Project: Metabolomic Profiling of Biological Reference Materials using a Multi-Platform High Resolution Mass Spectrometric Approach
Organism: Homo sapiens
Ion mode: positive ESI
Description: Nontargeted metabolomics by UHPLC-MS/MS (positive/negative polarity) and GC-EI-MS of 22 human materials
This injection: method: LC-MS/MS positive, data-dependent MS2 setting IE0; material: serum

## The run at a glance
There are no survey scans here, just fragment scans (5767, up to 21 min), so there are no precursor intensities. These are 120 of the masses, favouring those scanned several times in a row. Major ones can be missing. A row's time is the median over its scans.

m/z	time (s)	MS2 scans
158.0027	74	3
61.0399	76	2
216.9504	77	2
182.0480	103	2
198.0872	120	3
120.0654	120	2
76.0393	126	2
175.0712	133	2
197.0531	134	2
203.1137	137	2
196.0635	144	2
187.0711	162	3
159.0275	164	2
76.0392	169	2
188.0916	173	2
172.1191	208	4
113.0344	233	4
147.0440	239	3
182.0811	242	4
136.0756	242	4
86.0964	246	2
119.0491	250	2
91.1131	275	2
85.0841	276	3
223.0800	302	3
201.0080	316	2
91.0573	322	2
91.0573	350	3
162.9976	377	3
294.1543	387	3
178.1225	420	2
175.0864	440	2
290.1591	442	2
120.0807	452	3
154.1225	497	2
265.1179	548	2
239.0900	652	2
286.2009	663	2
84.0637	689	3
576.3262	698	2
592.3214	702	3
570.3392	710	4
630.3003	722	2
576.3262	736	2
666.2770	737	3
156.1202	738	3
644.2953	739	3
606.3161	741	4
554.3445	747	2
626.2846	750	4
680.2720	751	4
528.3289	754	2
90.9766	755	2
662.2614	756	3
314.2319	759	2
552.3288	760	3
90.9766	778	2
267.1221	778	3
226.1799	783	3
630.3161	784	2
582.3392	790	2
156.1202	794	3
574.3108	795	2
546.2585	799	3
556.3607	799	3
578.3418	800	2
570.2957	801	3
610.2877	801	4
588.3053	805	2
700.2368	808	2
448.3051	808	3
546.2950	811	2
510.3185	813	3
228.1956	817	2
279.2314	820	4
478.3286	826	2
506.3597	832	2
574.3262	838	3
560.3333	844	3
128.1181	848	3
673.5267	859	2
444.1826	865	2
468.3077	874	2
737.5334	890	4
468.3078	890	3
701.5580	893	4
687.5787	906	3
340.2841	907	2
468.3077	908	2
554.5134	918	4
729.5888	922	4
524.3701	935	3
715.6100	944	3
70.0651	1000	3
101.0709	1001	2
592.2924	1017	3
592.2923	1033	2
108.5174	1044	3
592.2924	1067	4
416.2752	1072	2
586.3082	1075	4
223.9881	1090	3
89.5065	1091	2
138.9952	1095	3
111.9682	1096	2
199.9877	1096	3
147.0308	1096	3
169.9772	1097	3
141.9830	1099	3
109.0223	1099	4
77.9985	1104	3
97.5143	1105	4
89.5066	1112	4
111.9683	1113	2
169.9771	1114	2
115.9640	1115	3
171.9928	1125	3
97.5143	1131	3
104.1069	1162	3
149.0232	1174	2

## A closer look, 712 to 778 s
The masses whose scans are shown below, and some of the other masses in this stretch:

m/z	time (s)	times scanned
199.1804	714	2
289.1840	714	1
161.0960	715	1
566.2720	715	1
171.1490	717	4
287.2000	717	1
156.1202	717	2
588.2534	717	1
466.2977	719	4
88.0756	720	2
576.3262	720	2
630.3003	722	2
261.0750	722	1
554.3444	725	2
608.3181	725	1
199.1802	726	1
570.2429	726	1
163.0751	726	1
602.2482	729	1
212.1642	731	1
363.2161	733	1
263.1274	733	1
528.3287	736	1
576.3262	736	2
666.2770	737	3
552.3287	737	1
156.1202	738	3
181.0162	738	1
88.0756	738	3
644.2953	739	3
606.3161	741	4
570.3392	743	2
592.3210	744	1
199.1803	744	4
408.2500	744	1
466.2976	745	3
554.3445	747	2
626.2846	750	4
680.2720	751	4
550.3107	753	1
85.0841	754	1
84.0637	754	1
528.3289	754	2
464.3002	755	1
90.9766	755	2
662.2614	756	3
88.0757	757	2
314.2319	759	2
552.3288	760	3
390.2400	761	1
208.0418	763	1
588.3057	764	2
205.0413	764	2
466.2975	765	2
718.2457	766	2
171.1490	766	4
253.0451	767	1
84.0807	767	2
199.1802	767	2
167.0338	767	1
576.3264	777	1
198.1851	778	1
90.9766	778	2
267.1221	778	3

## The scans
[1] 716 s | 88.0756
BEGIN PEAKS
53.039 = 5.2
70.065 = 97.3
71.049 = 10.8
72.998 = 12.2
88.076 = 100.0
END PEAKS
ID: C4H10NO+; most likely C4H9NO as [M+H]+. No structure assigned. (p = 0.96).
Possible structures for C4H9NO [M+H]+ (probability): 3-iminobutan-2-ol, CC(=N)C(C)O (0.10); 4-iminobutan-2-ol, CC(O)CC=N (0.08); 4-iminobutan-1-ol, N=CCCCO (0.05); other (0.77)
Fragment ions: 88.076 = precursor; 71.049 = C4H7O+ (loss of NH3); 70.065 = C4H8N+ (loss of H2O); 53.039 = C4H5+ (loss of H2O + NH3)

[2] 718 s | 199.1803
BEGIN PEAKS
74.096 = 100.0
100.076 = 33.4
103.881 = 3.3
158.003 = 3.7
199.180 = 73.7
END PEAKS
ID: C11H23N2O+; most likely C11H22N2O as [M+H]+. No structure assigned. (p = 0.94). Likely class: Organic carbonic acids and derivatives.
Possible structures for C11H22N2O [M+H]+ (probability): 3-cyclohexyl-1,1-diethylurea, CCN(CC)C(=O)NC1CCCCC1 (0.42); other (0.58)
Fragment ions: 199.180 = precursor; 100.076 = C5H10NO+ (loss of C6H13N); 74.096 = C4H12N+

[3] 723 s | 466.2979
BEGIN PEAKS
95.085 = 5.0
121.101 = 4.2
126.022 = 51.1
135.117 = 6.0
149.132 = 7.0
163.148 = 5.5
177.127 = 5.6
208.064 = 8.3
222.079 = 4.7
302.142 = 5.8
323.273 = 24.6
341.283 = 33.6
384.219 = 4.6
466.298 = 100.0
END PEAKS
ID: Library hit: Taurolithocholic acid; C26H45NO5S; [M+H-H2O]+; C1CC2(C)C(CCC3C2CCC2(C)C(C(C)CCC(=O)NCCS(=O)(=O)O)CCC32)CC1O. Compound class: Lipids and lipid-like molecules > Steroids and steroid derivatives.
Fragment ions: 466.298 = precursor; 384.219 = C20H34NO4S+ (loss of C6H10); 341.283 = C24H37O+; 323.273 = C24H35+; 302.142 = C14H24NO4S+; 208.064 = C7H14NO4S+; 177.127 = C12H17O+; 163.148 = C12H19+; 149.132 = C11H17+; 135.117 = C10H15+; 126.022 = C2H8NO3S+; 121.101 = C9H13+; 95.085 = C7H11+

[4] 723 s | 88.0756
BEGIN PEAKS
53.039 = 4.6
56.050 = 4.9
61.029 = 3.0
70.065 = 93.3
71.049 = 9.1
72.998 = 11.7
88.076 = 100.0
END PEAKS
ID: C4H10NO+; most likely C4H9NO as [M+H]+. No structure assigned. (p = 0.96).
Possible structures for C4H9NO [M+H]+ (probability): 3-iminobutan-2-ol, CC(=N)C(C)O (0.10); 4-iminobutan-2-ol, CC(O)CC=N (0.08); 4-iminobutan-1-ol, N=CCCCO (0.05); other (0.77)
Fragment ions: 88.076 = precursor; 71.049 = C4H7O+ (loss of NH3); 70.065 = C4H8N+ (loss of H2O); 56.050 = C3H6N+ (loss of CH4O); 53.039 = C4H5+ (loss of H2O + NH3)

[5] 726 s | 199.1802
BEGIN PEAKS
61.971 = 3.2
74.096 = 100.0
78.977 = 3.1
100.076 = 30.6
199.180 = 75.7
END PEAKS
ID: C11H23N2O+; most likely C11H22N2O as [M+H]+. No structure assigned. (p = 0.94). Likely class: Organic carbonic acids and derivatives.
Possible structures for C11H22N2O [M+H]+ (probability): 3-cyclohexyl-1,1-diethylurea, CCN(CC)C(=O)NC1CCCCC1 (0.47); other (0.53)
Fragment ions: 199.180 = precursor; 100.076 = C5H10NO+ (loss of C6H13N); 74.096 = C4H12N+

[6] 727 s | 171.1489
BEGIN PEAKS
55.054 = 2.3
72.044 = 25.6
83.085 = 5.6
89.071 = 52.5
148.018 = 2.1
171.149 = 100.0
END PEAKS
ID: C9H19N2O+; most likely C9H18N2O as [M+H]+. No structure assigned. (p = 0.90).
Possible structures for C9H18N2O [M+H]+ (probability): 3-Cyclohexyl-1,1-dimethylurea, CN(C)C(=O)NC1CCCCC1 (0.28); other (0.72)
Fragment ions: 171.149 = precursor; 89.071 = C3H9N2O+ (loss of C6H10); 83.085 = C6H11+ (loss of C3H8N2O); 72.044 = C3H6NO+ (loss of C6H13N); 55.054 = C4H7+

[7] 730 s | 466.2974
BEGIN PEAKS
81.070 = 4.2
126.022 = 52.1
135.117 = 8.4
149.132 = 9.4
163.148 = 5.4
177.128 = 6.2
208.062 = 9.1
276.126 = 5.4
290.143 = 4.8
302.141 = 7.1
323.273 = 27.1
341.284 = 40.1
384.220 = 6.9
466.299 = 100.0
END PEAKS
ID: Level 2: Taurolithocholic acid | C26H45NO5S | [M+H-H2O]+ | CC(CCC(=O)NCCS(=O)(=O)O)C1CCC2C3CCC4CC(O)CCC4(C)C3CCC12C. (Lipids and lipid-like molecules > Steroids and steroid derivatives).
Fragment ions: 466.299 = precursor; 384.220 = C20H34NO4S+ (loss of C6H10); 341.284 = C24H37O+; 323.273 = C24H35+; 302.141 = C14H24NO4S+; 290.143 = C13H24NO4S+; 276.126 = C12H22NO4S+; 177.128 = C12H17O+; 163.148 = C12H19+; 149.132 = C11H17+; 135.117 = C10H15+; 126.022 = C2H8NO3S+; 81.070 = C6H9+

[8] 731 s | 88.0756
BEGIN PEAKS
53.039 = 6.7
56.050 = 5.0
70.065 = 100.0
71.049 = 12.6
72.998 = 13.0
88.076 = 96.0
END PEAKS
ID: C4H10NO+; most likely C4H9NO as [M+H]+. No structure assigned. (p = 0.96).
Possible structures for C4H9NO [M+H]+ (probability): 3-iminobutan-2-ol, CC(=N)C(C)O (0.10); 4-iminobutan-2-ol, CC(O)CC=N (0.08); 4-iminobutan-1-ol, N=CCCCO (0.05); other (0.77)
Fragment ions: 88.076 = precursor; 71.049 = C4H7O+ (loss of NH3); 70.065 = C4H8N+ (loss of H2O); 56.050 = C3H6N+ (loss of CH4O); 53.039 = C4H5+ (loss of H2O + NH3)

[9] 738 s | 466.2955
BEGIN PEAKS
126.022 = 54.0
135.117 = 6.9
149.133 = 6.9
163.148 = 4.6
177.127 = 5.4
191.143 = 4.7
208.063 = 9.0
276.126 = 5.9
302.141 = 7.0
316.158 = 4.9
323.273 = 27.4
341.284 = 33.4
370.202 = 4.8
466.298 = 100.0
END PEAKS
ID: [M+H-H2O]+ of C26H45NO5S: Taurolithocholic acid, CC(CCC(=O)NCCS(=O)(=O)O)C1CCC2C3CCC4CC(O)CCC4(C)C3CCC12C, or an isomer much like it. (p = 0.98). Likely class: Steroids and steroid derivatives.
Possible structures for C26H45NO5S [M+H-H2O]+ (probability): Taurolithocholic acid, CC(CCC(=O)NCCS(=O)(=O)O)C1CCC2C3CCC4CC(O)CCC4(C)C3CCC12C (0.45); CC(CCC(=O)NCCS(=O)(=O)O)C1CCC2C3CCC4CC(O)CCC4(C)C3CC(C)C12 (0.05); other (0.50)
Fragment ions: 466.298 = precursor; 341.284 = C24H37O+; 323.273 = C24H35+; 316.158 = C15H26NO4S+; 302.141 = C14H24NO4S+; 276.126 = C12H22NO4S+; 208.063 = C7H14NO4S+; 191.143 = C13H19O+; 177.127 = C12H17O+; 163.148 = C12H19+; 149.133 = C11H17+; 135.117 = C10H15+; 126.022 = C2H8NO3S+

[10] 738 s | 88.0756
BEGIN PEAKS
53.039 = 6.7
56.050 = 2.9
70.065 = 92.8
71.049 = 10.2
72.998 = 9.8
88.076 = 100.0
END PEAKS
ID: C4H10NO+; most likely C4H9NO as [M+H]+. No structure assigned. (p = 0.96).
Possible structures for C4H9NO [M+H]+ (probability): 3-iminobutan-2-ol, CC(=N)C(C)O (0.10); 4-iminobutan-2-ol, CC(O)CC=N (0.08); 4-iminobutan-1-ol, N=CCCCO (0.05); other (0.77)
Fragment ions: 88.076 = precursor; 71.049 = C4H7O+ (loss of NH3); 70.065 = C4H8N+ (loss of H2O); 53.039 = C4H5+ (loss of H2O + NH3)

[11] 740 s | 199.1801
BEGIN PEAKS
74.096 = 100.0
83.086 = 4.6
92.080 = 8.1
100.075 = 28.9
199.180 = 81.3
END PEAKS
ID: C11H23N2O+; most likely C11H22N2O as [M+H]+. No structure assigned. (p = 0.94). Likely class: Organic carbonic acids and derivatives.
Possible structures for C11H22N2O [M+H]+ (probability): 3-cyclohexyl-1,1-diethylurea, CCN(CC)C(=O)NC1CCCCC1 (0.20); other (0.80)
Fragment ions: 199.180 = precursor; 100.075 = C5H10NO+ (loss of C6H13N); 83.086 = C6H11+; 74.096 = C4H12N+

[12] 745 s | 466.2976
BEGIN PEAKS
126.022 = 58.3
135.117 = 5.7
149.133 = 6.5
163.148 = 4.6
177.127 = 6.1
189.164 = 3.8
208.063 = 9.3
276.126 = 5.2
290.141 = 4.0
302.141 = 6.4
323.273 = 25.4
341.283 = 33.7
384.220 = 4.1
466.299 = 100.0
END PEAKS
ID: Taurolithocholic acid, C26H45NO5S, [M+H-H2O]+, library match (level 2). SMILES CC(CCC(=O)NCCS(=O)(=O)O)C1CCC2C3CCC4CC(O)CCC4(C)C3CCC12C. Belongs to Steroids and steroid derivatives.
Fragment ions: 466.299 = precursor; 384.220 = C20H34NO4S+ (loss of C6H10); 341.283 = C24H37O+; 323.273 = C24H35+; 302.141 = C14H24NO4S+; 290.141 = C13H24NO4S+; 276.126 = C12H22NO4S+; 208.063 = C7H14NO4S+; 189.164 = C14H21+; 177.127 = C12H17O+; 163.148 = C12H19+; 149.133 = C11H17+; 135.117 = C10H15+; 126.022 = C2H8NO3S+

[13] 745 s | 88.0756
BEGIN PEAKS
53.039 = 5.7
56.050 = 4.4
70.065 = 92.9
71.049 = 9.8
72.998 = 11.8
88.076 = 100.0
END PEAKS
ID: C4H10NO+; most likely C4H9NO as [M+H]+. No structure assigned. (p = 0.96).
Possible structures for C4H9NO [M+H]+ (probability): 3-iminobutan-2-ol, CC(=N)C(C)O (0.10); 4-iminobutan-2-ol, CC(O)CC=N (0.08); 4-iminobutan-1-ol, N=CCCCO (0.05); other (0.77)
Fragment ions: 88.076 = precursor; 71.049 = C4H7O+ (loss of NH3); 70.065 = C4H8N+ (loss of H2O); 56.050 = C3H6N+ (loss of CH4O); 53.039 = C4H5+ (loss of H2O + NH3)

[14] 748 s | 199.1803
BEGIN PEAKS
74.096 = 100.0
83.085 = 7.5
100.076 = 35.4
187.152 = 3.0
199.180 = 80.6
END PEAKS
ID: C11H23N2O+; most likely C11H22N2O as [M+H]+. No structure assigned. (p = 0.95). Likely class: Organic carbonic acids and derivatives.
Possible structures for C11H22N2O [M+H]+ (probability): 3-cyclohexyl-1,1-diethylurea, CCN(CC)C(=O)NC1CCCCC1 (0.20); other (0.80)
Fragment ions: 199.180 = precursor; 100.076 = C5H10NO+ (loss of C6H13N); 83.085 = C6H11+; 74.096 = C4H12N+

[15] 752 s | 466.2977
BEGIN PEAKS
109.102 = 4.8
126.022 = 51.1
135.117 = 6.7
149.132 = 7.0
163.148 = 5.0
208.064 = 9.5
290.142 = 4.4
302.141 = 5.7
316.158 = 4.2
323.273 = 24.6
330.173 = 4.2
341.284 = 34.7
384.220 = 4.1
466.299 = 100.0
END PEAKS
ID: Level 2: Taurolithocholic acid | C26H45NO5S | [M+H-H2O]+ | C1CC2C(CCC3(C)C(C(C)CCC(=O)NCCS(=O)(=O)O)CCC23)C2(C)CCC(O)CC12. (Lipids and lipid-like molecules > Steroids and steroid derivatives).
Fragment ions: 466.299 = precursor; 384.220 = C20H34NO4S+ (loss of C6H10); 341.284 = C24H37O+; 323.273 = C24H35+; 316.158 = C15H26NO4S+; 302.141 = C14H24NO4S+; 290.142 = C13H24NO4S+; 208.064 = C7H14NO4S+; 163.148 = C12H19+; 149.132 = C11H17+; 135.117 = C10H15+; 126.022 = C2H8NO3S+; 109.102 = C8H13+

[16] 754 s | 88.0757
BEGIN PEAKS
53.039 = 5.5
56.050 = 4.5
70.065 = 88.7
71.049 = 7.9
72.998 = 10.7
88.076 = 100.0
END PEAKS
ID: C4H10NO+; most likely C4H9NO as [M+H]+. No structure assigned. (p = 0.96).
Possible structures for C4H9NO [M+H]+ (probability): 3-iminobutan-2-ol, CC(=N)C(C)O (0.10); 4-iminobutan-2-ol, CC(O)CC=N (0.08); 4-iminobutan-1-ol, N=CCCCO (0.05); other (0.77)
Fragment ions: 88.076 = precursor; 71.049 = C4H7O+ (loss of NH3); 70.065 = C4H8N+ (loss of H2O); 56.050 = C3H6N+ (loss of CH4O); 53.039 = C4H5+ (loss of H2O + NH3)

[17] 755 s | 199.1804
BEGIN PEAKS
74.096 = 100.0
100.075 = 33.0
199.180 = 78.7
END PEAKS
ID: C11H23N2O+; most likely C11H22N2O as [M+H]+. No structure assigned. (p = 0.95). Likely class: Organic carbonic acids and derivatives.
Possible structures for C11H22N2O [M+H]+ (probability): 3-cyclohexyl-1,1-diethylurea, CCN(CC)C(=O)NC1CCCCC1 (0.20); other (0.80)
Fragment ions: 199.180 = precursor; 100.075 = C5H10NO+ (loss of C6H13N); 74.096 = C4H12N+

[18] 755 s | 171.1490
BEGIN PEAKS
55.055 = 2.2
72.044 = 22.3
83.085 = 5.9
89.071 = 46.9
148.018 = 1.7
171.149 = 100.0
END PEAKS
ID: C9H19N2O+; most likely C9H18N2O as [M+H]+. No structure assigned. (p = 0.90).
Possible structures for C9H18N2O [M+H]+ (probability): 3-Cyclohexyl-1,1-dimethylurea, CN(C)C(=O)NC1CCCCC1 (0.28); other (0.72)
Fragment ions: 171.149 = precursor; 89.071 = C3H9N2O+ (loss of C6H10); 83.085 = C6H11+ (loss of C3H8N2O); 72.044 = C3H6NO+ (loss of C6H13N); 55.055 = C4H7+

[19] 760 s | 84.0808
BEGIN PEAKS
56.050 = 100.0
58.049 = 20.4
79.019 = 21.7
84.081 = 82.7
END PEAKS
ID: C5H10N+; most likely C5H9N as [M+H]+. No structure assigned. (p = 0.97).
Possible structures for C5H9N [M+H]+ (probability): Pentanenitrile, CCCCC#N (0.33); 2-Methylbutyronitrile, CCC(C)C#N (0.06); 1-methyl-1-azaspiro[2.2]pentane, CN1CC12CC2 (0.04); other (0.57)
Fragment ions: 84.081 = precursor; 56.050 = C3H6N+ (loss of C2H4)

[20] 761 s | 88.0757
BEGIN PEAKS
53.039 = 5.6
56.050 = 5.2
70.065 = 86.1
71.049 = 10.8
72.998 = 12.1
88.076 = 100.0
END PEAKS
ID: C4H10NO+; most likely C4H9NO as [M+H]+. No structure assigned. (p = 0.96).
Possible structures for C4H9NO [M+H]+ (probability): 3-iminobutan-2-ol, CC(=N)C(C)O (0.10); 4-iminobutan-2-ol, CC(O)CC=N (0.08); 4-iminobutan-1-ol, N=CCCCO (0.05); other (0.77)
Fragment ions: 88.076 = precursor; 71.049 = C4H7O+ (loss of NH3); 70.065 = C4H8N+ (loss of H2O); 56.050 = C3H6N+ (loss of CH4O); 53.039 = C4H5+ (loss of H2O + NH3)

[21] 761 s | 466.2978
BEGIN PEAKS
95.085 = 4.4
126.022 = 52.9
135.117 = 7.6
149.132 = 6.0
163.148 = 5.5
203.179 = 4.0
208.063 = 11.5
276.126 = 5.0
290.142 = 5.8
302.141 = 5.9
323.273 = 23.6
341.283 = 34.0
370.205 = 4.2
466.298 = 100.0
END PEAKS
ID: Neutral formula C26H45NO5S ([M+H-H2O]+); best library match Taurolithocholic acid, SMILES CC(CCC(=O)NCCS(=O)(=O)O)C1CCC2C3CCC4CC(O)CCC4(C)C3CCC12C. Compound class: Steroids and steroid derivatives.
Fragment ions: 466.298 = precursor; 370.205 = C19H32NO4S+ (loss of C7H12); 341.283 = C24H37O+; 323.273 = C24H35+; 302.141 = C14H24NO4S+; 290.142 = C13H24NO4S+; 276.126 = C12H22NO4S+; 208.063 = C7H14NO4S+; 203.179 = C15H23+; 163.148 = C12H19+; 149.132 = C11H17+; 135.117 = C10H15+; 126.022 = C2H8NO3S+; 95.085 = C7H11+

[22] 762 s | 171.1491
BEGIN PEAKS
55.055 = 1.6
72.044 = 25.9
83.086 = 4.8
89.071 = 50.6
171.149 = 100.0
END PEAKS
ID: C9H19N2O+; most likely C9H18N2O as [M+H]+. No structure assigned. (p = 0.90).
Possible structures for C9H18N2O [M+H]+ (probability): 3-Cyclohexyl-1,1-dimethylurea, CN(C)C(=O)NC1CCCCC1 (0.28); other (0.72)
Fragment ions: 171.149 = precursor; 89.071 = C3H9N2O+ (loss of C6H10); 83.086 = C6H11+ (loss of C3H8N2O); 72.044 = C3H6NO+ (loss of C6H13N)

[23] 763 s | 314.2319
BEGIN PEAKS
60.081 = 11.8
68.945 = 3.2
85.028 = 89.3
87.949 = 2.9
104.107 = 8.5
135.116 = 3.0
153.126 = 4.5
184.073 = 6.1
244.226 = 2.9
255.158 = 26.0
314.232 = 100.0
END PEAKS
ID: C17H32NO4, seen as [M]+: CAR 10:1. (acylcarnitine).
Fragment ions: 314.232 = precursor; 255.158 = C14H23O4+ (loss of C3H9N); 135.116 = C10H15+; 85.028 = C4H5O2+; 60.081 = C3H10N+

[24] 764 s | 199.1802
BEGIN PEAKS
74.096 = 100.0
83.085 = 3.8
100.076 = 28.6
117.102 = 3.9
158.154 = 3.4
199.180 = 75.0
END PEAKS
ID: C11H23N2O+; most likely C11H22N2O as [M+H]+. No structure assigned. (p = 0.95). Likely class: Organic carbonic acids and derivatives.
Possible structures for C11H22N2O [M+H]+ (probability): 3-cyclohexyl-1,1-diethylurea, CCN(CC)C(=O)NC1CCCCC1 (0.20); other (0.80)
Fragment ions: 199.180 = precursor; 100.076 = C5H10NO+ (loss of C6H13N); 74.096 = C4H12N+

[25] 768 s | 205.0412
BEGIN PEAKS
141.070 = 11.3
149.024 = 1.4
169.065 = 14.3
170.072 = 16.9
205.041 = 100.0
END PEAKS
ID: Composition C12H10ClO+; not identified further. (p = 1.00).
Fragment ions: 205.041 = precursor; 170.072 = C12H10O+•; 169.065 = C12H9O+ (loss of HCl); 141.070 = C11H9+ (loss of CHClO)

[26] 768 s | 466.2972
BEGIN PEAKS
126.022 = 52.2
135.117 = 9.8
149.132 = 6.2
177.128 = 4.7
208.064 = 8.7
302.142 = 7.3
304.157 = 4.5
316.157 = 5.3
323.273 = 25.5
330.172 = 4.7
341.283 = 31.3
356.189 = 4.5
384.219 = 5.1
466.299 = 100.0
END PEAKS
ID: Neutral formula C26H45NO5S ([M+H-H2O]+); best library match Taurolithocholic acid, SMILES C(CS(=O)(=O)O)NC(=O)CCC(C)C1CCC2C3CCC4CC(O)CCC4(C)C3CCC12C. Belongs to Lipids and lipid-like molecules / Steroids and steroid derivatives.
Fragment ions: 466.299 = precursor; 384.219 = C20H34NO4S+ (loss of C6H10); 356.189 = C18H30NO4S+; 341.283 = C24H37O+; 323.273 = C24H35+; 316.157 = C15H26NO4S+; 302.142 = C14H24NO4S+; 208.064 = C7H14NO4S+; 177.128 = C12H17O+; 149.132 = C11H17+; 135.117 = C10H15+; 126.022 = C2H8NO3S+

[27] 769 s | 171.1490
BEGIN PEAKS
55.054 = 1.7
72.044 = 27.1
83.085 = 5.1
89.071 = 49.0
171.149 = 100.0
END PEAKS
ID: C9H19N2O+; most likely C9H18N2O as [M+H]+. No structure assigned. (p = 0.90).
Possible structures for C9H18N2O [M+H]+ (probability): 3-Cyclohexyl-1,1-dimethylurea, CN(C)C(=O)NC1CCCCC1 (0.28); other (0.72)
Fragment ions: 171.149 = precursor; 89.071 = C3H9N2O+ (loss of C6H10); 83.085 = C6H11+ (loss of C3H8N2O); 72.044 = C3H6NO+ (loss of C6H13N)

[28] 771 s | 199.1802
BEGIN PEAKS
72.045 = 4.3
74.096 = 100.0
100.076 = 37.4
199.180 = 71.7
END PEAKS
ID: C11H23N2O+; most likely C11H22N2O as [M+H]+. No structure assigned. (p = 0.96). Likely class: Organic carbonic acids and derivatives.
Possible structures for C11H22N2O [M+H]+ (probability): 3-cyclohexyl-1,1-diethylurea, CCN(CC)C(=O)NC1CCCCC1 (0.20); other (0.80)
Fragment ions: 199.180 = precursor; 100.076 = C5H10NO+ (loss of C6H13N); 74.096 = C4H12N+; 72.045 = C3H6NO+

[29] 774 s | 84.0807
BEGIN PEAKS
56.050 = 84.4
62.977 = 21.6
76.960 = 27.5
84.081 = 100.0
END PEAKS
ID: C5H10N+; most likely C5H9N as [M+H]+. No structure assigned. (p = 0.92).
Possible structures for C5H9N [M+H]+ (probability): Pentanenitrile, CCCCC#N (0.33); 2-Methylbutyronitrile, CCC(C)C#N (0.06); 1-methyl-1-azaspiro[2.2]pentane, CN1CC12CC2 (0.04); other (0.57)
Fragment ions: 84.081 = precursor; 56.050 = C3H6N+ (loss of C2H4)

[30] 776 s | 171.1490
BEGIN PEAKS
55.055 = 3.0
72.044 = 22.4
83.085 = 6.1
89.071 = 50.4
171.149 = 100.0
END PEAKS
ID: C9H19N2O+; most likely C9H18N2O as [M+H]+. No structure assigned. (p = 0.90).
Possible structures for C9H18N2O [M+H]+ (probability): 3-Cyclohexyl-1,1-dimethylurea, CN(C)C(=O)NC1CCCCC1 (0.28); other (0.72)
Fragment ions: 171.149 = precursor; 89.071 = C3H9N2O+ (loss of C6H10); 83.085 = C6H11+ (loss of C3H8N2O); 72.044 = C3H6NO+ (loss of C6H13N); 55.055 = C4H7+

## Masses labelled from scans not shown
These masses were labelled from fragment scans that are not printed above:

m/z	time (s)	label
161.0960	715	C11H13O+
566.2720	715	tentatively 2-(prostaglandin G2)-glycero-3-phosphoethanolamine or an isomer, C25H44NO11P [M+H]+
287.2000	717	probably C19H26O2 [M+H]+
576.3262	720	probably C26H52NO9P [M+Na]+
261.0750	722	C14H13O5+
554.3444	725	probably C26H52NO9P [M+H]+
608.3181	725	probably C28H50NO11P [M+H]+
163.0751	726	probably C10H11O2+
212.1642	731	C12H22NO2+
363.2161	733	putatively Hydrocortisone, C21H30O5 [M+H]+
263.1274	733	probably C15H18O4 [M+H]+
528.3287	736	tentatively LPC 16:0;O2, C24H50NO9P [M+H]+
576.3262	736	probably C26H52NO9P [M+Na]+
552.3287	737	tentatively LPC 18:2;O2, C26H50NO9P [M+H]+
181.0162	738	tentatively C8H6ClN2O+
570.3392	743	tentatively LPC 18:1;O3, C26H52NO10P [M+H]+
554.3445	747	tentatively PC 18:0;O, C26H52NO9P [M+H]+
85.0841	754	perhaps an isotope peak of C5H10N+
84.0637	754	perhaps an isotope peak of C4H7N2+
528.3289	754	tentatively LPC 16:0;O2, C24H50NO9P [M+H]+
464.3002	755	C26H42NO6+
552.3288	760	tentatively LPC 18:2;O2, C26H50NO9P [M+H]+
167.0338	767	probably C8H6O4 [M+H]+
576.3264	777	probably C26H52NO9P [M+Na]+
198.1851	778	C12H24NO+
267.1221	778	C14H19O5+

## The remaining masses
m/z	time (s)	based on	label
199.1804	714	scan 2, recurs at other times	probably C11H22N2O [M+H]+ (perhaps background, or a peak's tail)
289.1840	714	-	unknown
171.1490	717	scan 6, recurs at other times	probably C9H18N2O [M+H]+ (perhaps background, or a peak's tail)
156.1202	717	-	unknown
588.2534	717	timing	probably [M+Na]+ of the molecule that gives 566.2720 (C25H44NO11P)
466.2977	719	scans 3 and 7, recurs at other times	putatively Taurolithocholic acid, C26H45NO5S [M+H-H2O]+ (perhaps background, or a peak's tail)
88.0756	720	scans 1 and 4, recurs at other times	probably C4H9NO [M+H]+ (perhaps background, or a peak's tail)
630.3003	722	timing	probably [M+Na]+ of the molecule that gives 608.3181 (C28H50NO11P)
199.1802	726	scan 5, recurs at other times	probably C11H22N2O [M+H]+ (perhaps background, or a peak's tail)
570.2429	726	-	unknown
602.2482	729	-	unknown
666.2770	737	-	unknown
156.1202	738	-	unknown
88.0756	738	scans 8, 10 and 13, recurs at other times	probably C4H9NO [M+H]+ (perhaps background, or a peak's tail)
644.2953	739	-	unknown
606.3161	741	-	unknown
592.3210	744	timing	probably [M+Na]+ of the molecule that gives 570.3392 (tentatively LPC 18:1;O3)
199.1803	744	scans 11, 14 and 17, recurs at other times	probably C11H22N2O [M+H]+ (perhaps background, or a peak's tail)
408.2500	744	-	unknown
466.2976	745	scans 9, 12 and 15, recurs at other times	Taurolithocholic acid or an isomer, C26H45NO5S [M+H-H2O]+ (perhaps background, or a peak's tail)
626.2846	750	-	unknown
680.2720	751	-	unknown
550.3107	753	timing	probably [M+Na]+ of the molecule that gives 528.3289 (tentatively LPC 16:0;O2)
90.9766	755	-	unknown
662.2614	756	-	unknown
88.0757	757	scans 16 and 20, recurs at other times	probably C4H9NO [M+H]+ (perhaps background, or a peak's tail)
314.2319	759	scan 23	putatively CAR 10:1, C17H32NO4 [M]+
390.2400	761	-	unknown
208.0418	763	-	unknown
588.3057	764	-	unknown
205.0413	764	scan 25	C12H10ClO+
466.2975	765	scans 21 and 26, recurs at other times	putatively Taurolithocholic acid, C26H45NO5S [M+H-H2O]+ (perhaps background, or a peak's tail)
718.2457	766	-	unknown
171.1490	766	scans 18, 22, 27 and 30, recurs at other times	probably C9H18N2O [M+H]+ (perhaps background, or a peak's tail)
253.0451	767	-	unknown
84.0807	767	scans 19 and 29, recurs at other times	probably C5H9N [M+H]+ (perhaps background, or a peak's tail)
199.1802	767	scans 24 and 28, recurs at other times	probably C11H22N2O [M+H]+ (perhaps background, or a peak's tail)
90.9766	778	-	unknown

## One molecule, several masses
- At 715 s, 2 masses probably come from one molecule, tentatively 2-(prostaglandin G2)-glycero-3-phosphoethanolamine or an isomer (C25H44NO11P): 566.2720 [M+H]+ and 588.2534 [M+Na]+.
- At 725 s, 2 masses probably come from one molecule, C28H50NO11P: 608.3181 [M+H]+ and 630.3003 [M+Na]+.
- At 743 s, 2 masses probably come from one molecule, tentatively LPC 18:1;O3 (C26H52NO10P): 570.3392 [M+H]+ and 592.3210 [M+Na]+.
- At 754 s, 2 masses probably come from one molecule, tentatively LPC 16:0;O2 (C24H50NO9P): 528.3289 [M+H]+ and 550.3107 [M+Na]+.